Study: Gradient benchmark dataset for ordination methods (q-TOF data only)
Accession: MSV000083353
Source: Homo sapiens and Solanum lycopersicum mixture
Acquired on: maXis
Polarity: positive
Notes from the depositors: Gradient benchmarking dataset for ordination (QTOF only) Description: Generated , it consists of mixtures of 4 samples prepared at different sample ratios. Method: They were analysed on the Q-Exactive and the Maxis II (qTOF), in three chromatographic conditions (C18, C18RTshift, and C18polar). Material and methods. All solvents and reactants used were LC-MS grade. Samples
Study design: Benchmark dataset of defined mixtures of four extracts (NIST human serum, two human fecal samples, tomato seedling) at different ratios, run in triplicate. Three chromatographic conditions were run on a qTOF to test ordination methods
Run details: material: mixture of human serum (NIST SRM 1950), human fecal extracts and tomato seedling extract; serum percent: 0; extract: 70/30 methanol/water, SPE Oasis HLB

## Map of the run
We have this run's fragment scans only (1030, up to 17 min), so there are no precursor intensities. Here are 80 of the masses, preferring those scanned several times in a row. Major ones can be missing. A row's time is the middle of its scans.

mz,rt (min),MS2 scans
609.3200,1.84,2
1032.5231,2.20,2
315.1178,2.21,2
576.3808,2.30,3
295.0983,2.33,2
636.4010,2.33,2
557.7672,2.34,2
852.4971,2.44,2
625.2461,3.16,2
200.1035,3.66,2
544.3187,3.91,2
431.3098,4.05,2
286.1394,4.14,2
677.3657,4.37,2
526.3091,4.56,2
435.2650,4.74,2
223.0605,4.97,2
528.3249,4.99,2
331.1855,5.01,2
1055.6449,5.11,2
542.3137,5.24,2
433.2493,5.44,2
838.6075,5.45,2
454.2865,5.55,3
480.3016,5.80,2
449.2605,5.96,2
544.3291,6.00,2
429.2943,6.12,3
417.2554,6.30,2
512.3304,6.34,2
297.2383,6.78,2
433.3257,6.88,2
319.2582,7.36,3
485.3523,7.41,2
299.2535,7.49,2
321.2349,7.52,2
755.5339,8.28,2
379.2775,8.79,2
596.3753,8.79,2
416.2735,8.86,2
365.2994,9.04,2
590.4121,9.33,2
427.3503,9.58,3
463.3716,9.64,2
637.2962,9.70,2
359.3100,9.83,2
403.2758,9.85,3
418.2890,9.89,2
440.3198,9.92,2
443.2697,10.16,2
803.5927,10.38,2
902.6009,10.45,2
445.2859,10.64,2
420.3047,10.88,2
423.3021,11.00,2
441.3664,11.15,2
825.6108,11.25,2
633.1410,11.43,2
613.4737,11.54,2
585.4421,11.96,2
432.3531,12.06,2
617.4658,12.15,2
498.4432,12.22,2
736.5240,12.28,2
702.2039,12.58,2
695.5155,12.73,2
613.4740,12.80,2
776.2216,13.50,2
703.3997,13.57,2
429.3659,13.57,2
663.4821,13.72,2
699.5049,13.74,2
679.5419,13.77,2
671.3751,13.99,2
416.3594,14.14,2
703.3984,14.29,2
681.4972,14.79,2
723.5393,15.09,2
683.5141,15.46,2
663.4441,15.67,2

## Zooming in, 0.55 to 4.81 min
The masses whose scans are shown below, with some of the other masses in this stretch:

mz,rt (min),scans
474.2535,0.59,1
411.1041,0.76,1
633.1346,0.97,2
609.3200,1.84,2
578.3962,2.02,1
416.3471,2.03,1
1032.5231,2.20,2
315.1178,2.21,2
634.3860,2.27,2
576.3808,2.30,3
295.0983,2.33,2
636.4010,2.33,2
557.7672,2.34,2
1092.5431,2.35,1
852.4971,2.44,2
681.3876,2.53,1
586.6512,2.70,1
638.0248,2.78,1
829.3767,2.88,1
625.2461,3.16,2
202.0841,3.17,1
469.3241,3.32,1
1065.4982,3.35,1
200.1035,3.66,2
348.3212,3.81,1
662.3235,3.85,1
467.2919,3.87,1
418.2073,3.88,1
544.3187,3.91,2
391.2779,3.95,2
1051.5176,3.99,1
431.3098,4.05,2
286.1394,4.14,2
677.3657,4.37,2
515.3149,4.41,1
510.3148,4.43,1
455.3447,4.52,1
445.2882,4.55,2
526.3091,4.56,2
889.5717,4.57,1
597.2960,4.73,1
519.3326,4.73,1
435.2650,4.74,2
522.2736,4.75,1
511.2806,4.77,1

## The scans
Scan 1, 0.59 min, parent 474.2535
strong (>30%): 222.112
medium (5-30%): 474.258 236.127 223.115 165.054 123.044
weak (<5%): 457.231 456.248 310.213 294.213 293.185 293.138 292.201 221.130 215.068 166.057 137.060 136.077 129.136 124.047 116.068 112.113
[M+H]+ of C25H35N3O6, probably Di-dihydrocaffeoyl spermidine, O=C(CCc1ccc(O)c(O)c1)NCCCCNCCCNC(=O)CCc1ccc(O)c(O)c1. Estimated probability 0.80.
Peak formulas, by exact mass:
m/z 123.044 C7H7O2+ (piece *Cc1ccc(O)c(O)c1)
m/z 165.054 C9H9O3+ (piece *C(=O)CCc1ccc(O)c(O)c1)
m/z 222.112 C12H16NO3+ (piece *CCCNC(=O)CCc1ccc(O)c(O)c1)
m/z 236.127 C13H18NO3+ (piece *CCCCNC(=O)CCc1ccc(O)c(O)c1)
m/z 293.185 C16H25N2O3+
m/z 474.258 C25H36N3O6+ (precursor)
Candidates for C25H35N3O6 [M+H]+, with the chance of each:
Di-dihydrocaffeoyl spermidine, O=C(CCc1ccc(O)c(O)c1)NCCCCNCCCNC(=O)CCc1ccc(O)c(O)c1 (80%)
NCCCCN(CCCNC(=O)CCc1ccc(O)c(O)c1)C(=O)CCc1ccc(O)c(O)c1 (6%)
NCCCNCCCCN(C(=O)CCc1ccc(O)c(O)c1)C(=O)CCc1ccc(O)c(O)c1 (3%)
NCCCN(CCCCNC(=O)CCc1ccc(O)c(O)c1)C(=O)CCc1ccc(O)c(O)c1 (3%)
other (8%)

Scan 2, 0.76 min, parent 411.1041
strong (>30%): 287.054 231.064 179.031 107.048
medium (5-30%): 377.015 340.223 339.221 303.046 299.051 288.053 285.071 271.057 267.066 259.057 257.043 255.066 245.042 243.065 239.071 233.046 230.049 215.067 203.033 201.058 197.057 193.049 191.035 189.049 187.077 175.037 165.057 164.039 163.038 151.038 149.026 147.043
Ion C22H19O8+, likely [M+H]+ of C22H18O8; structure open. Estimated probability 0.72.
Peak formulas, by exact mass:
m/z 107.048 C7H7O+
m/z 147.043 C9H7O2+
m/z 151.038 C8H7O3+
m/z 163.038 C9H7O3+
m/z 187.077 C12H11O2+
m/z 191.035 C10H7O4+
m/z 193.049 C10H9O4+
m/z 203.033 C11H7O4+
m/z 231.064 C13H11O4+
m/z 233.046 C12H9O5+
m/z 239.071 C15H11O3+
m/z 243.065 C14H11O4+
m/z 245.042 C13H9O5+
m/z 255.066 C15H11O4+
m/z 257.043 C14H9O5+
m/z 259.057 C14H11O5+
m/z 267.066 C16H11O4+
m/z 271.057 C15H11O5+
m/z 287.054 C15H11O6+

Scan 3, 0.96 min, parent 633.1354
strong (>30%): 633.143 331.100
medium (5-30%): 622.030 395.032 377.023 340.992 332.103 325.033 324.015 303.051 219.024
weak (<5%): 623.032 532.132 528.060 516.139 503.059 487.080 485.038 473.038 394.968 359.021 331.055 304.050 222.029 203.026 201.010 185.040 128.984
Tentatively RUTIN, CC1OC(OCC2OC(Oc3c(-c4ccc(O)c(O)c4)oc4cc(O)cc(O)c4c3=O)C(O)C(O)C2O)C(O)C(O)C1O or a related isomer (C27H30O16, [M+Na]+). Estimated probability 0.69. Likely class: Flavonoids.
Peak formulas, by exact mass:
m/z 485.038 C20H14NaO13+
m/z 487.080 C21H20NaO12+
m/z 633.143 C27H30NaO16+ (precursor)

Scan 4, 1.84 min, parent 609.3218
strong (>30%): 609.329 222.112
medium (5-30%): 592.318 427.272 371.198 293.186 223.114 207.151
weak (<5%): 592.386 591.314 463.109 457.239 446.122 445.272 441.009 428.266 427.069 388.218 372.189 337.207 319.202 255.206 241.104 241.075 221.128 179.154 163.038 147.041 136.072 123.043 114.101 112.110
Ion C33H45N4O7+, likely [M+H]+ of C33H44N4O7; structure open. Estimated probability 0.78.
Peak formulas, by exact mass:
m/z 136.072 C3H10N3O3+
m/z 207.151 C12H19N2O+
m/z 222.112 C12H16NO3+
m/z 293.186 C16H25N2O3+
m/z 609.329 C33H45N4O7+ (precursor)

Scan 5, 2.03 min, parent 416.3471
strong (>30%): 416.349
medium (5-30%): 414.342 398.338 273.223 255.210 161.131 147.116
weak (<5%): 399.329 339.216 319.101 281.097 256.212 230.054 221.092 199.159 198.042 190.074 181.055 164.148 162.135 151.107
Tentatively Tomatidine, CC1CCC2(NC1)OC1CC3C4CCC5CC(O)CCC5(C)C4CCC3(C)C1C2C or a related isomer (C27H45NO2, [M+H]+). Estimated probability 0.56.
Peak formulas, by exact mass:
m/z 147.116 C11H15+
m/z 161.131 C12H17+
m/z 255.210 C19H27+
m/z 273.223 C19H29O+
m/z 398.338 C27H44NO+ (H2O lost)
m/z 399.329 C27H43O2+ (NH3 lost)
m/z 416.349 C27H46NO2+ (precursor)
Candidates for C27H45NO2 [M+H]+, with the chance of each:
Tomatidine, CC1CCC2(NC1)OC1CC3C4CCC5CC(O)CCC5(C)C4CCC3(C)C1C2C (34%)
CC1=C(CCC(C)CN)OC2CC3C4CCC5CC(O)CCC5(C)C4CCC3(C)C12 (3%)
other (63%)

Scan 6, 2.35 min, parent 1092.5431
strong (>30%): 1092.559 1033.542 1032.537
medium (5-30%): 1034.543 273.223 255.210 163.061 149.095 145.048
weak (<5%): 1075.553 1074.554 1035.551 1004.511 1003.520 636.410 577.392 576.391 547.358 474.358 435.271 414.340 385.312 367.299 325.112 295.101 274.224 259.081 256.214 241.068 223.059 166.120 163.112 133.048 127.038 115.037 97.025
Ion formula probably C52H86NO23+. Estimated probability 0.53.
Peak formulas, by exact mass:
m/z 145.048 C6H9O4+
m/z 149.095 C10H13O+
m/z 163.061 C6H11O5+
m/z 255.210 C19H27+
m/z 273.223 C19H29O+
m/z 295.101 C11H19O9+
m/z 414.340 C27H44NO2+
m/z 1032.537 C50H82NO21+ (C2H4O2 lost)
m/z 1074.554 C52H84NO22+ (H2O lost)
m/z 1092.559 C52H86NO23+ (precursor)
Candidates for C52H85NO23 [M+H]+, with the chance of each:
CC(=O)OC1CC(C)CNC12OC1CC3C4CCC5CC(OC6OC(CO)C(OC7OC(CO)C(O)C(OC8OCC(O)C(O)C8O)C7OC7OC(CO)C(O)C(O)C7O)C(O)C6O)CCC5(C)C4CCC3(C)C1C2C (40%)
other (60%)

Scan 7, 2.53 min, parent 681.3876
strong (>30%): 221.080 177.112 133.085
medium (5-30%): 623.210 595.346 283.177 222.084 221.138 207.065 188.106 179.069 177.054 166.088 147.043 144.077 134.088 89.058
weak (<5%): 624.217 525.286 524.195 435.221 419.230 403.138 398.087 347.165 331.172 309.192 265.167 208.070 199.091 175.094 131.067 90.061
Ion formula probably C36H57O12+. Another ion of the same compound would help confirm this. Estimated probability 0.55.
Peak formulas, by exact mass:
m/z 89.058 C4H9O2+
m/z 133.085 C6H13O3+
m/z 147.043 C9H7O2+
m/z 177.054 C10H9O3+
m/z 177.112 C8H17O4+
m/z 179.069 C10H11O3+
m/z 207.065 C11H11O4+
m/z 221.080 C12H13O4+
m/z 221.138 C10H21O5+
m/z 265.167 C12H25O6+
m/z 283.177 C12H27O7+
m/z 595.346 C32H51O10+ (C4H6O2 lost)

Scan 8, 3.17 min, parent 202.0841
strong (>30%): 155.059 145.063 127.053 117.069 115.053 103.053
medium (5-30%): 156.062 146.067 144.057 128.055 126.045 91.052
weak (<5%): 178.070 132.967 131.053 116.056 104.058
Ion formula C12H12NO2+; adduct and structure open. Estimated probability 1.00.
Peak formulas, by exact mass:
m/z 103.053 C8H7+ (C4H5NO2 lost)
m/z 115.053 C9H7+ (C3H5NO2 lost)
m/z 117.069 C9H9+ (C3H3NO2 lost)
m/z 127.053 C10H7+ (C2H5NO2 lost)
m/z 145.063 C10H9O+ (C2H3NO lost)

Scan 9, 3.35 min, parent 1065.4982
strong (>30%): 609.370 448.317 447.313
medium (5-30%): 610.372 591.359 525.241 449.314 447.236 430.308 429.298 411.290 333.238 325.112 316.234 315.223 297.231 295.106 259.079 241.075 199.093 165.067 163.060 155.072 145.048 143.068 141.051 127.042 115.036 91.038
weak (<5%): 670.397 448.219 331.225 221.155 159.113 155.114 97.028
Ion formula probably C50H81O24+. Estimated probability 0.61.
Peak formulas, by exact mass:
m/z 91.038 C3H7O3+
m/z 97.028 C5H5O2+
m/z 143.068 C7H11O3+
m/z 145.048 C6H9O4+
m/z 155.072 C8H11O3+
m/z 163.060 C6H11O5+
m/z 221.155 C14H21O2+
m/z 259.079 C11H15O7+
m/z 325.112 C12H21O10+
m/z 331.225 C21H31O3+
m/z 429.298 C27H41O4+
m/z 447.313 C27H43O5+
m/z 609.370 C33H53O10+
Candidates for C50H80O24 [M+H]+, with the chance of each:
CC1CCC2(OC1)OC1CC3C4CC(O)C5CC(OC6OC(CO)C(OC7OC(CO)C(O)C(OC8OCC(O)C(O)C8O)C7OC7OC(CO)C(O)C(O)C7O)C(O)C6O)CCC5(C)C4CC(=O)C3(C)C1C2C (23%)
CC1CCC2(OC1)OC1CC3C4CC(O)C5CC(OC6OC(CO)C(OC7OC(CO)C(OC8OCC(O)C(O)C8O)C(O)C7OC7OC(CO)C(O)C(O)C7O)C(O)C6O)CCC5(C)C4CC(=O)C3(C)C1C2C (7%)
CC1CCC2(OC1)OC1CC3C4CCC5CC(OC6OC(CO)C(OC7OC(CO)C(O)C(OC8OCC(O)C(O)C8O)C7OC7OC(CO)C(O)C(O)C7O)C(O)C6O)C(O)CC5(C)C4CC(=O)C3(C)C1C2C (4%)
CC1CCC2(OC1)OC1CC3C4CC=C5CC(OC6OC(CO)C(OC7OC(CO)C(O)C(OC8OCC(O)C(O)C8O)C7OC7OC(CO)C(O)C(O)C7O)C(O)C6O)C(O)CC5(C)C4CCC3(C)C1(O)C2C (4%)
CC1COC2(OC3CC4C5CCC6CC(OC7OC(CO)C(OC8OC(CO)C(O)C(OC9OCC(O)C(O)C9O)C8OC8OC(CO)C(O)C(O)C8O)C(O)C7O)CCC6(C)C5CC(=O)C4(C)C3C2C)C(O)C1 (3%)
other (59%)

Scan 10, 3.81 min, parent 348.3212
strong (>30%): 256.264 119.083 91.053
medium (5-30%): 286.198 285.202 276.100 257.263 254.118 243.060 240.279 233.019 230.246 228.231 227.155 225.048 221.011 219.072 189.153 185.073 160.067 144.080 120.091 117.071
Ion formula probably C23H42NO+. Estimated probability 0.66.
Peak formulas, by exact mass:
m/z 91.053 C7H7+
m/z 117.071 C9H9+
m/z 228.231 C14H30NO+
m/z 230.246 C14H32NO+
m/z 256.264 C16H34NO+ (C7H8 lost)

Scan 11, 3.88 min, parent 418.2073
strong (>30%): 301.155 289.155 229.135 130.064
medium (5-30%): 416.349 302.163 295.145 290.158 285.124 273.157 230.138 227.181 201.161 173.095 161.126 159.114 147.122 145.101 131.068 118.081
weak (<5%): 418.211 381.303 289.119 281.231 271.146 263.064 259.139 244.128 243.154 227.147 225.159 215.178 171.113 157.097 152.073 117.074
Ion C25H28N3O3+, likely [M+H]+ of C25H27N3O3; structure open. Estimated probability 0.85.
Peak formulas, by exact mass:
m/z 130.064 C9H8N+
m/z 145.101 C11H13+
m/z 159.114 C7H15N2O2+
m/z 171.113 C8H15N2O2+
m/z 215.178 C16H23+
m/z 225.159 C12H21N2O2+
m/z 227.181 C17H23+
m/z 229.135 C14H17N2O+
m/z 273.157 C16H21N2O2+
m/z 285.124 C16H17N2O3+
m/z 289.119 C20H17O2+
m/z 289.155 C16H21N2O3+
m/z 301.155 C17H21N2O3+
m/z 418.211 C25H28N3O3+ (precursor)

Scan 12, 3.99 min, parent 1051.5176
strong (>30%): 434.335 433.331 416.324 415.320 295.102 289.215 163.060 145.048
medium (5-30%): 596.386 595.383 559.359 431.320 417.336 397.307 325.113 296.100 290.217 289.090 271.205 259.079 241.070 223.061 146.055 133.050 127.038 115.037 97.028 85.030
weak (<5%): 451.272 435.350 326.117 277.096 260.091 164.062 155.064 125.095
Tentatively Gitonin, CC1CCC2(OC1)OC1CC3C4CCC5CC(OC6OC(CO)C(OC7OC(CO)C(O)C(OC8OCC(O)C(O)C8O)C7OC7OC(CO)C(O)C(O)C7O)C(O)C6O)C(O)CC5(C)C4CCC3(C)C1C2C or a related isomer (C50H82O23, [M+H]+). Estimated probability 0.52.
Peak formulas, by exact mass:
m/z 85.030 C4H5O2+
m/z 97.028 C5H5O2+
m/z 115.037 C5H7O3+
m/z 127.038 C6H7O3+
m/z 133.050 C5H9O4+
m/z 145.048 C6H9O4+
m/z 163.060 C6H11O5+
m/z 223.061 C11H11O5+
m/z 241.070 C11H13O6+
m/z 259.079 C11H15O7+
m/z 271.205 C19H27O+
m/z 289.090 C12H17O8+
m/z 289.215 C19H29O2+
m/z 295.102 C11H19O9+
m/z 325.113 C12H21O10+
m/z 397.307 C27H41O2+
m/z 415.320 C27H43O3+
m/z 417.336 C27H45O3+
m/z 431.320 C27H43O4+
m/z 433.331 C27H45O4+
m/z 435.350 C27H47O4+
m/z 595.383 C33H55O9+

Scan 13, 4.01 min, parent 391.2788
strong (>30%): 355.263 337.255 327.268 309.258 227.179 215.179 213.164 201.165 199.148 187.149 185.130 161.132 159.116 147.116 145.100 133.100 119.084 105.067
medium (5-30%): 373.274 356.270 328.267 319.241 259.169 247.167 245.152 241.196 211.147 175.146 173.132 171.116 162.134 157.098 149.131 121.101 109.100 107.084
Ion C24H39O4+, likely [M+H]+ of C24H38O4; structure open. Estimated probability 0.83. Likely class: Steroids and steroid derivatives.
Peak formulas, by exact mass:
m/z 107.084 C8H11+
m/z 109.100 C8H13+
m/z 119.084 C9H11+
m/z 121.101 C9H13+
m/z 133.100 C10H13+
m/z 145.100 C11H13+
m/z 147.116 C11H15+
m/z 149.131 C11H17+
m/z 159.116 C12H15+
m/z 161.132 C12H17+
m/z 171.116 C13H15+
m/z 173.132 C13H17+
m/z 175.146 C13H19+
m/z 187.149 C14H19+
m/z 199.148 C15H19+
m/z 201.165 C15H21+
m/z 211.147 C16H19+
m/z 213.164 C16H21+
m/z 215.179 C16H23+
m/z 227.179 C17H23+
m/z 241.196 C18H25+
m/z 245.152 C16H21O2+
m/z 247.167 C16H23O2+
m/z 259.169 C17H23O2+
m/z 309.258 C23H33+
m/z 319.241 C24H31+
m/z 327.268 C23H35O+ (CH2O2 + H2O lost)
m/z 337.255 C24H33O+ (3 H2O lost)
m/z 355.263 C24H35O2+ (2 H2O lost)
m/z 373.274 C24H37O3+ (H2O lost)

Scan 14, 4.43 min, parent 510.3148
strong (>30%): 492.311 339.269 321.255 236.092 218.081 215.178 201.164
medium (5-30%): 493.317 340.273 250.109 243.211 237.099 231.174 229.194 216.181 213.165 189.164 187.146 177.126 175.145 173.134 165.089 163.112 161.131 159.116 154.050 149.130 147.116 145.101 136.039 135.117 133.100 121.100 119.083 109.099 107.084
Ion formula probably C31H44NO5+. Estimated probability 0.70.
Peak formulas, by exact mass:
m/z 107.084 C8H11+
m/z 109.099 C8H13+
m/z 121.100 C9H13+
m/z 133.100 C10H13+
m/z 135.117 C10H15+
m/z 136.039 C7H6NO2+
m/z 145.101 C11H13+
m/z 147.116 C11H15+
m/z 154.050 C7H8NO3+
m/z 159.116 C12H15+
m/z 161.131 C12H17+
m/z 163.112 C11H15O+
m/z 165.089 C10H13O2+
m/z 173.134 C13H17+
m/z 177.126 C12H17O+
m/z 187.146 C14H19+
m/z 189.164 C14H21+
m/z 201.164 C15H21+
m/z 213.165 C16H21+
m/z 215.178 C16H23+
m/z 218.081 C12H12NO3+
m/z 229.194 C17H25+
m/z 231.174 C16H23O+
m/z 236.092 C12H14NO4+
m/z 243.211 C18H27+
m/z 250.109 C13H16NO4+
m/z 321.255 C24H33+
m/z 339.269 C24H35O+
m/z 492.311 C31H42NO4+ (H2O lost)
Candidates for C31H45NO6 [M+H-H2O]+, with the chance of each:
CC(CCC(=O)Nc1ccc(O)c(C(=O)O)c1)C1CCC2C3CCC4CC(O)CCC4(C)C3CC(O)C12C (in silico) (20%)
other (80%)

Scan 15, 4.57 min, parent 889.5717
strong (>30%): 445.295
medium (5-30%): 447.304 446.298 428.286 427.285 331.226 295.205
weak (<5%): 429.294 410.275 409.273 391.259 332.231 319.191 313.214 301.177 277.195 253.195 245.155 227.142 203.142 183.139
Ion formula probably C54H81O10+. Estimated probability 0.77.
Peak formulas, by exact mass:
m/z 295.205 C21H27O+
m/z 313.214 C21H29O2+
m/z 331.226 C21H31O3+
m/z 409.273 C27H37O3+
m/z 427.285 C27H39O4+
m/z 445.295 C27H41O5+

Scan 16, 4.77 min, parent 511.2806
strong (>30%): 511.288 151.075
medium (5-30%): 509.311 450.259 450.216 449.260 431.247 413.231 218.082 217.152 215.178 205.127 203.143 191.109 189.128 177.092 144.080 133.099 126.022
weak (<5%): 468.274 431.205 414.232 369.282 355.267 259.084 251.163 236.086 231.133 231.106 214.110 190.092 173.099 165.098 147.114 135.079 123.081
Ion formula probably C29H44KO5+. Another ion of the same compound would help confirm this.

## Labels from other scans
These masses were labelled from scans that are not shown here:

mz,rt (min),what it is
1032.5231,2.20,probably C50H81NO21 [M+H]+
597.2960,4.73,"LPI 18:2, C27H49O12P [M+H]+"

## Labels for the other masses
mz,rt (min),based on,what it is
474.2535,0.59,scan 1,"likely Di-dihydrocaffeoyl spermidine, C25H35N3O6 [M+H]+"
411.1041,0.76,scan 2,probably C22H18O8 [M+H]+
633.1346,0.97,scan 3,"tentatively RUTIN or an isomer, C27H30O16 [M+Na]+"
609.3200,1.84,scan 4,probably C33H44N4O7 [M+H]+
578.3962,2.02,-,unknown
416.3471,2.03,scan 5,"tentatively Tomatidine or an isomer, C27H45NO2 [M+H]+"
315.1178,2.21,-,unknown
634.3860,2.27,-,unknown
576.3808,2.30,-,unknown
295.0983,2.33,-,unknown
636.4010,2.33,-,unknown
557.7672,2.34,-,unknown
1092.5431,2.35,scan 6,tentatively C52H86NO23+
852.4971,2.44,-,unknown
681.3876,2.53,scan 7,tentatively C36H57O12+
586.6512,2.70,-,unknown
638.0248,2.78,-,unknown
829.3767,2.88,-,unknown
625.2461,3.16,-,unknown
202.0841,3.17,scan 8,C12H12NO2+
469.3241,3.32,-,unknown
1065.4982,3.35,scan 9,tentatively C50H81O24+
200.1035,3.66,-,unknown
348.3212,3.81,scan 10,tentatively C23H42NO+
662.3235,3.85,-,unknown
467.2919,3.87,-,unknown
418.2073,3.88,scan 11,probably C25H27N3O3 [M+H]+
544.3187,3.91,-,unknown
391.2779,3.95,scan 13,probably C24H38O4 [M+H]+
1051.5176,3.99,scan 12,"tentatively Gitonin or an isomer, C50H82O23 [M+H]+"
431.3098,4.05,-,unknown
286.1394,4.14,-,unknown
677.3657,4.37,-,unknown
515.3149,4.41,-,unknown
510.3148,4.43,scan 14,tentatively C31H44NO5+
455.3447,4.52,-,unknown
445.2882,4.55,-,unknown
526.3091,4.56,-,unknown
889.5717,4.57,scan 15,tentatively C54H81O10+
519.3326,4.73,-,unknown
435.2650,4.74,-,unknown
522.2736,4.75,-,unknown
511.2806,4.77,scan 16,tentatively C29H44KO5+